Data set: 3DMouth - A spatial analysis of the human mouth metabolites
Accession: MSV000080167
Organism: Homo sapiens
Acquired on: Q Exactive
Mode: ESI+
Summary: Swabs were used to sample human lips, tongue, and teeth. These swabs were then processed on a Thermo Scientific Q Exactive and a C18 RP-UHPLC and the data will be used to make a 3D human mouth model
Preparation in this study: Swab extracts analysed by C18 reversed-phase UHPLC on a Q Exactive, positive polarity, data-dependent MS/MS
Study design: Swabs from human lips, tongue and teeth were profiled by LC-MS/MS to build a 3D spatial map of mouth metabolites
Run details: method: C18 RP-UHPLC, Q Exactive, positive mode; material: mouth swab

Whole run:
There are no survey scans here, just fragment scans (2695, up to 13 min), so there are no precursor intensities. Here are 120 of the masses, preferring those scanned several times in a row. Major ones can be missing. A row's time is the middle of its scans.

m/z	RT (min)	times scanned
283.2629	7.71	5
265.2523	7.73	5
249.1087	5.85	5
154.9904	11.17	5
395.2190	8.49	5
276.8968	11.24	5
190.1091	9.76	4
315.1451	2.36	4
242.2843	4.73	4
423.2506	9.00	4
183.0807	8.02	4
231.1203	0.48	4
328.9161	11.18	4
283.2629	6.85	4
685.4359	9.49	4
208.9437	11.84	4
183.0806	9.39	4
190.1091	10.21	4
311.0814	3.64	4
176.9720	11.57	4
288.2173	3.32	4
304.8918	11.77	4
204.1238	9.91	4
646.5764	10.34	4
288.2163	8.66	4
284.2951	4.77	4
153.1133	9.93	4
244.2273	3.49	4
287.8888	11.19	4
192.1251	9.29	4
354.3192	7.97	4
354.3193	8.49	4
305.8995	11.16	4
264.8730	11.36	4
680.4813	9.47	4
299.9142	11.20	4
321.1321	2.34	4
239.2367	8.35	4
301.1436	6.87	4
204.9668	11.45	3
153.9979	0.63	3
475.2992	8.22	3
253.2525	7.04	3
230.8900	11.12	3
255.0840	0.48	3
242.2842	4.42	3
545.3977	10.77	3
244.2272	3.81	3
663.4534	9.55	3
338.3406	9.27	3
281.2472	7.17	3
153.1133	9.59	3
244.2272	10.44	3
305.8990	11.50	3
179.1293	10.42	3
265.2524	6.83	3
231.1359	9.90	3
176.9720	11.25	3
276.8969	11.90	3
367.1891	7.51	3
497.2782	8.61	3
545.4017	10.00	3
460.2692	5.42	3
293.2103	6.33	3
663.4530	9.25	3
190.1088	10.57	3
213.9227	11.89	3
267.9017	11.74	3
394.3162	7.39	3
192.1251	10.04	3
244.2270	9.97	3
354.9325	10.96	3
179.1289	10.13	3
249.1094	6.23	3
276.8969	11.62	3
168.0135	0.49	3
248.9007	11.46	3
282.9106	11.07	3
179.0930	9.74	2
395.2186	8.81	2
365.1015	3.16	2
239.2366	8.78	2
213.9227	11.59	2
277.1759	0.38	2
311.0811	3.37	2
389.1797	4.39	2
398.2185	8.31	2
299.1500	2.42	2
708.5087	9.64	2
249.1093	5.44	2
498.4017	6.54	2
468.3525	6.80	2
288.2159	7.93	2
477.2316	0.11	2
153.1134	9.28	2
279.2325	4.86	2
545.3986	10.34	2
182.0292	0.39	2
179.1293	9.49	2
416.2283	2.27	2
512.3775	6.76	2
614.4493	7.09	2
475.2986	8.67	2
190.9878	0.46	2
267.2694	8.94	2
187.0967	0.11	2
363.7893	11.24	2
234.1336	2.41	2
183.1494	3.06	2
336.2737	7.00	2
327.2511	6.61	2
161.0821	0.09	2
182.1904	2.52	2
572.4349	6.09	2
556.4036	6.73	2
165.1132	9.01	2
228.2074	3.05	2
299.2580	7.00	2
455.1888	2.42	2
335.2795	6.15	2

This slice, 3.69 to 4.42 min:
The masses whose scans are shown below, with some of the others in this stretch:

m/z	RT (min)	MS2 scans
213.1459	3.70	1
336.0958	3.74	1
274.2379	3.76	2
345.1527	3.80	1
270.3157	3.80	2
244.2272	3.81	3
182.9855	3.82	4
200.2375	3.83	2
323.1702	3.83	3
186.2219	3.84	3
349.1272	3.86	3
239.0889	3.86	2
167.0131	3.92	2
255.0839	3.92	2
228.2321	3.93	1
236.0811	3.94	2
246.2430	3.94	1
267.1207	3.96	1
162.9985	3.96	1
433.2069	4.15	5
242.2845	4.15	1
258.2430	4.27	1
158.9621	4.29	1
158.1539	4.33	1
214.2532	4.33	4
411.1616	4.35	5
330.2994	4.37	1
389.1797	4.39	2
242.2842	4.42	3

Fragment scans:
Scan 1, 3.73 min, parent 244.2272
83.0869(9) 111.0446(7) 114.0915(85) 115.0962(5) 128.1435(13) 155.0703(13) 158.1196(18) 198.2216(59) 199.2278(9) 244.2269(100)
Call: Likely formula C14H29NO2 ([M+H]+, ion C14H30NO2+). Confidence 0.85. Likely class: Carboxylic acids and derivatives. A better scan would help confirm this.
Peaks:
83.0869 C6H11+
114.0915 C6H12NO+
128.1435 C8H18N+
158.1196 C8H16NO2+ (C6H14 lost)
198.2216 C13H28N+ (CH2O2 lost)
244.2269 C14H30NO2+ precursor

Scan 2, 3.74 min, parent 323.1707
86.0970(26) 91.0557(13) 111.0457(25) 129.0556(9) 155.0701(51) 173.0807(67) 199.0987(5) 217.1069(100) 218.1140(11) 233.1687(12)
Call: By mass alone: 111.0457 C6H7O2+, 91.0557 C7H7+, 86.0970 C5H12N+. Possible markers: 86.0970 (leucine or isoleucine immonium). No formula scored well. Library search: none.

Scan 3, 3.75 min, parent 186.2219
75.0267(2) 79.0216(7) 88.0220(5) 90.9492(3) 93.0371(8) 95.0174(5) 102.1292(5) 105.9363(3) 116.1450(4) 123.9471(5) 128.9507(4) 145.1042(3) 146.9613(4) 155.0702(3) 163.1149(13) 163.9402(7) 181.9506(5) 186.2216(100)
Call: Tentative composition C12H28N+. Possibly formed in the source.

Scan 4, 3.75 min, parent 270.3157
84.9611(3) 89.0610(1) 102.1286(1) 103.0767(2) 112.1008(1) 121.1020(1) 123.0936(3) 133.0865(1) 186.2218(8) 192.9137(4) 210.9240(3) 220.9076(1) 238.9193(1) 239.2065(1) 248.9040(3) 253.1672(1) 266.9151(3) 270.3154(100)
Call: Tentative composition C18H40N+. A better scan would help confirm this.

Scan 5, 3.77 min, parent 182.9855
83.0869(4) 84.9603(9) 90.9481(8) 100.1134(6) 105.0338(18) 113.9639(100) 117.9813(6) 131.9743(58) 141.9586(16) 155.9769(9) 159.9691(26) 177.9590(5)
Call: Likely inorganic or metal-containing ion. Confidence 0.80.

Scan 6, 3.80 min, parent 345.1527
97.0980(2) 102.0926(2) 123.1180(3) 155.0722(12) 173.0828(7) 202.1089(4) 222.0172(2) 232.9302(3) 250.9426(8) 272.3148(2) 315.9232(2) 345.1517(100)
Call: Composition C14H26NaO8+; not identified further. Another ion of the same compound would help confirm this.

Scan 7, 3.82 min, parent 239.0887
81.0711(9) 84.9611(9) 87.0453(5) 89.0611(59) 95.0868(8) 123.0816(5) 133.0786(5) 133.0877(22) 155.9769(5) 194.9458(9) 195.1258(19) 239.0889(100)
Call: [M+Na]+ of C10H16O5; best candidate, uncertain: Lactone G (AA-DEG), O=C1CCCCC(=O)OCCOCCO1. Another ion of the same compound would help confirm this. Confidence 0.56.
Peaks:
81.0711 C6H9+
87.0453 C4H7O2+
89.0611 C4H9O2+
95.0868 C7H11+
123.0816 C8H11O+
133.0877 C6H13O3+
239.0889 C10H16NaO5+ precursor

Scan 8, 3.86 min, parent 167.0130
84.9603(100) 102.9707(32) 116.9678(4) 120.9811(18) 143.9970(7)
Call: Likely inorganic or metal-containing ion. Confidence 0.80.

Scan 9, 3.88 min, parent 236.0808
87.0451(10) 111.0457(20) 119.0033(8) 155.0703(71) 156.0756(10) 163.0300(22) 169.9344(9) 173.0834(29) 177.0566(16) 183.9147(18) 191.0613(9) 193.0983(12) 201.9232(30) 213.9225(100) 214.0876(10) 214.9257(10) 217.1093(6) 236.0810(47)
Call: By mass alone: 111.0457 C6H7O2+, 87.0451 C4H7O2+. No formula scored well. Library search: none.

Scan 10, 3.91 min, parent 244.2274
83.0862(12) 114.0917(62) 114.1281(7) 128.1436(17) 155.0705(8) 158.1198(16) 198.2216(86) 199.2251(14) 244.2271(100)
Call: Likely formula C14H29NO2 ([M+H]+, ion C14H30NO2+). Confidence 0.89. Likely class: Carboxylic acids and derivatives. A better scan would help confirm this.
Peaks:
83.0862 C6H11+
114.0917 C6H12NO+
114.1281 C7H16N+
128.1436 C8H18N+
158.1198 C8H16NO2+ (C6H14 lost)
198.2216 C13H28N+ (CH2O2 lost)
244.2271 C14H30NO2+ precursor

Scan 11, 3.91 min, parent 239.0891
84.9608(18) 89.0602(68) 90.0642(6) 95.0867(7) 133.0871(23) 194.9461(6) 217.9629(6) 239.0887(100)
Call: [M+Na]+ of C10H16O5; best candidate, uncertain: Lactone G (AA-DEG), O=C1CCCCC(=O)OCCOCCO1. Another ion of the same compound would help confirm this. Confidence 0.58.
Peaks:
89.0602 C4H9O2+
95.0867 C7H11+
133.0871 C6H13O3+
239.0887 C10H16NaO5+ precursor

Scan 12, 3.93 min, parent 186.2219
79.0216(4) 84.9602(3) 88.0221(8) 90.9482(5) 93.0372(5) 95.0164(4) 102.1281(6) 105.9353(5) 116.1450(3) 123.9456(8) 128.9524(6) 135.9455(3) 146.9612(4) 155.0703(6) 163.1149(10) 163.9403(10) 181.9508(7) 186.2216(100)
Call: Tentative composition C12H28N+. Possibly formed in the source.

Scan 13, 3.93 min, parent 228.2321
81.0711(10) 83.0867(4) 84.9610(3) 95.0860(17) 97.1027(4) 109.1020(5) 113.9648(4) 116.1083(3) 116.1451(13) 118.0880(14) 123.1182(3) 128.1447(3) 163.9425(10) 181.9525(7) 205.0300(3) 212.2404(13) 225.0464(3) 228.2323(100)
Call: Tentative composition C14H30NO+. A better scan would help confirm this.

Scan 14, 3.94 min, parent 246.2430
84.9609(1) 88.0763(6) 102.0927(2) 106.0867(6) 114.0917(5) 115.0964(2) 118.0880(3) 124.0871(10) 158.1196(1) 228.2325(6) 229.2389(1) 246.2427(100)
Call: Composition C14H32NO2+; not identified further. Confidence 1.00.
Peaks:
228.2325 C14H30NO+ (H2O lost)
246.2427 C14H32NO2+ precursor

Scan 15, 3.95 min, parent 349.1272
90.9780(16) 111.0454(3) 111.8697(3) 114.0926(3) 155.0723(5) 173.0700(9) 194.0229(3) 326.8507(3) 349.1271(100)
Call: By mass alone: 114.0926 C6H12NO+, 111.0454 C6H7O2+. No formula scored well. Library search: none.

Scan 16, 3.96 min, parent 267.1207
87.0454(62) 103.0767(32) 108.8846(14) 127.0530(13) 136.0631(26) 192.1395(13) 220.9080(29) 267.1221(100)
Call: By mass alone: 103.0767 C5H11O2+, 87.0454 C4H7O2+. No formula scored well. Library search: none.

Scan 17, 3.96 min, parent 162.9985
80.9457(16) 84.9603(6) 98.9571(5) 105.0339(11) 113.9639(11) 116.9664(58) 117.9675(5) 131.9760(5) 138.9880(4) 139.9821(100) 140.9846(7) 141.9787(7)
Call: Likely inorganic or metal-containing ion. Confidence 0.80.

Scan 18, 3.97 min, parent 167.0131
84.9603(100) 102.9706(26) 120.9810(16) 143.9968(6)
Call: Likely inorganic or metal-containing ion. Confidence 0.80.

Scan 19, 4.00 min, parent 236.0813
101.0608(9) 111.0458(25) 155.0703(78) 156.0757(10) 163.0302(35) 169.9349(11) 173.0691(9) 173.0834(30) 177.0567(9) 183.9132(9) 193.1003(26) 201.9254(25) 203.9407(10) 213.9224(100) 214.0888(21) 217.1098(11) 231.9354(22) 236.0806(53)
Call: By mass alone: 111.0458 C6H7O2+. No formula scored well. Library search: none.

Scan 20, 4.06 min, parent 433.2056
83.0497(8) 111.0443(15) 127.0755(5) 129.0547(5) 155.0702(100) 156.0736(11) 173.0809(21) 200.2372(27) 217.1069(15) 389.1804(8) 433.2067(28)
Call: [M+H]+ of C20H32O10; best candidate, uncertain: 1,4,7,14,17,20-hexaoxacyclohexacosane-8,13,21,26-tetrone, O=C1CCCCC(=O)OCCOCCOC(=O)CCCCC(=O)OCCOCCO1. Confidence 0.66. Likely class: Carboxylic acids and derivatives.
Structure candidates for C20H32O10 [M+H]+, most likely first:
1,4,7,14,17,20-hexaoxacyclohexacosane-8,13,21,26-tetrone, O=C1CCCCC(=O)OCCOCCOC(=O)CCCCC(=O)OCCOCCO1: 0.66
something else: 0.34
Peaks:
83.0497 C5H7O+
111.0443 C6H7O2+
127.0755 C7H11O2+
129.0547 C6H9O3+
155.0702 C8H11O3+
173.0809 C8H13O4+
217.1069 C10H17O5+
389.1804 C18H29O9+ (C2H4O lost)
433.2067 C20H33O10+ precursor

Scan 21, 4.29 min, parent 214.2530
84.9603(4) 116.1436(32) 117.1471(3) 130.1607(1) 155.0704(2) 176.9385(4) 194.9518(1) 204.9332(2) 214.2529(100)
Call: Composition C14H32N+; not identified further. Confidence 0.97. Likely class: Organonitrogen compounds. A better scan would help confirm this.
Peaks:
116.1436 C7H18N+ (C7H14 lost)
130.1607 C8H20N+ (C6H12 lost)
214.2529 C14H32N+ precursor

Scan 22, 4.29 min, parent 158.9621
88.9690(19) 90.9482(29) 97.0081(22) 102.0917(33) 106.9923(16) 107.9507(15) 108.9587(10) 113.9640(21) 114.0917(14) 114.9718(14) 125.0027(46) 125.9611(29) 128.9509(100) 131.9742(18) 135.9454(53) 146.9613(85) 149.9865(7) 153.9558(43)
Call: Likely salt cluster ion. Confidence 0.80.

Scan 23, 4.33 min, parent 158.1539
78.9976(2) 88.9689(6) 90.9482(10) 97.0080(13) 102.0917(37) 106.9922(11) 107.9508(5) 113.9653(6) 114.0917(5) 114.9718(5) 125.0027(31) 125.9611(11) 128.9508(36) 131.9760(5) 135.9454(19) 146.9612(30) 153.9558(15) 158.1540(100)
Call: Tentative composition C9H20NO+. Much of the strong signal is not assigned to this ion.

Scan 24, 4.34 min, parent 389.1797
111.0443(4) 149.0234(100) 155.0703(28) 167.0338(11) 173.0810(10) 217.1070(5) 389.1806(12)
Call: [M+H]+ of C18H28O9; best candidate, uncertain: 1,4,7,14,17-pentaoxacyclotricosane-8,13,18,23-tetrone, O=C1CCCCC(=O)OCCOC(=O)CCCCC(=O)OCCOCCO1. Confidence 0.61.
Structure candidates for C18H28O9 [M+H]+, most likely first:
1,4,7,14,17-pentaoxacyclotricosane-8,13,18,23-tetrone, O=C1CCCCC(=O)OCCOC(=O)CCCCC(=O)OCCOCCO1: 0.61
something else: 0.39
Peaks:
111.0443 C6H7O2+
149.0234 C8H5O3+
155.0703 C8H11O3+
167.0338 C8H7O4+
173.0810 C8H13O4+
217.1070 C10H17O5+
389.1806 C18H29O9+ precursor

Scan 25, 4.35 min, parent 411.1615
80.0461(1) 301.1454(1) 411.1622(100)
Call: Tentative composition C18H28NaO9+. Another ion of the same compound would help confirm this.

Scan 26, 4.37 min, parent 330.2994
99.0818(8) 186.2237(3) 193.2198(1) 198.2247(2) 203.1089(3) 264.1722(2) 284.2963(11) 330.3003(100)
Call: Tentative composition C19H40NO3+. A better scan would help confirm this. Confidence 0.84.
Peaks:
99.0818 C6H11O+
186.2237 C12H28N+
284.2963 C18H38NO+ (CH2O2 lost)
330.3003 C19H40NO3+ precursor

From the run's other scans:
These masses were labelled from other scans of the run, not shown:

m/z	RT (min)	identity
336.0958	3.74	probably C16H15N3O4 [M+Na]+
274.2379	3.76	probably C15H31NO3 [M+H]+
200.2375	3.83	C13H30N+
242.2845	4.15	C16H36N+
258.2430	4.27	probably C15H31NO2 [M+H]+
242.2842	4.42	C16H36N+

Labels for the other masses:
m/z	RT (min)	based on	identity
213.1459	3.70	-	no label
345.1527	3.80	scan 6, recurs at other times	probably C14H26NaO8+ (perhaps background, or a peak's tail)
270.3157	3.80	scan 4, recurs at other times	tentatively C18H40N+ (perhaps background, or a peak's tail)
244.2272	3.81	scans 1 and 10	probably C14H29NO2 [M+H]+
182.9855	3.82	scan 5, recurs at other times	probably an inorganic or metal-containing ion (perhaps background, or a peak's tail)
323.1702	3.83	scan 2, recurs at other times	no label (perhaps background, or a peak's tail)
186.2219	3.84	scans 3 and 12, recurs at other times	tentatively C12H28N+ (perhaps background, or a peak's tail)
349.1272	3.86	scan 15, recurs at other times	no label (perhaps background, or a peak's tail)
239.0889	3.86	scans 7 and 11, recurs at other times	tentatively Lactone G (AA-DEG), C10H16O5 [M+Na]+, usually a lab contaminant (perhaps background, or a peak's tail)
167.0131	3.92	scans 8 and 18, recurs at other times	probably an inorganic or metal-containing ion (perhaps background, or a peak's tail)
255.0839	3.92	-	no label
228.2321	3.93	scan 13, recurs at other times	tentatively C14H30NO+ (perhaps background, or a peak's tail)
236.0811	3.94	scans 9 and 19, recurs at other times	no label (perhaps background, or a peak's tail)
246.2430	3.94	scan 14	C14H32NO2+
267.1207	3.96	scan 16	no label
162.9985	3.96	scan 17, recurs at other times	probably an inorganic or metal-containing ion (perhaps background, or a peak's tail)
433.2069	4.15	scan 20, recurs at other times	tentatively 1,4,7,14,17,20-hexaoxacyclohexacosane-8,13,21,26-tetrone, C20H32O10 [M+H]+, usually a lab contaminant (perhaps background, or a peak's tail)
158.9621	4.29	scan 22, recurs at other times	probably a salt cluster ion (perhaps background, or a peak's tail)
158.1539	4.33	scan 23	tentatively C9H20NO+ (the spectrum may be mixed)
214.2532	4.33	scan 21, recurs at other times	probably C14H32N+ (perhaps background, or a peak's tail)
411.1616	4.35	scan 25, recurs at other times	tentatively C18H28NaO9+ (perhaps background, or a peak's tail)
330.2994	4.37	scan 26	tentatively C19H40NO3+
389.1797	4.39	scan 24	tentatively 1,4,7,14,17-pentaoxacyclotricosane-8,13,18,23-tetrone, C18H28O9 [M+H]+, usually a lab contaminant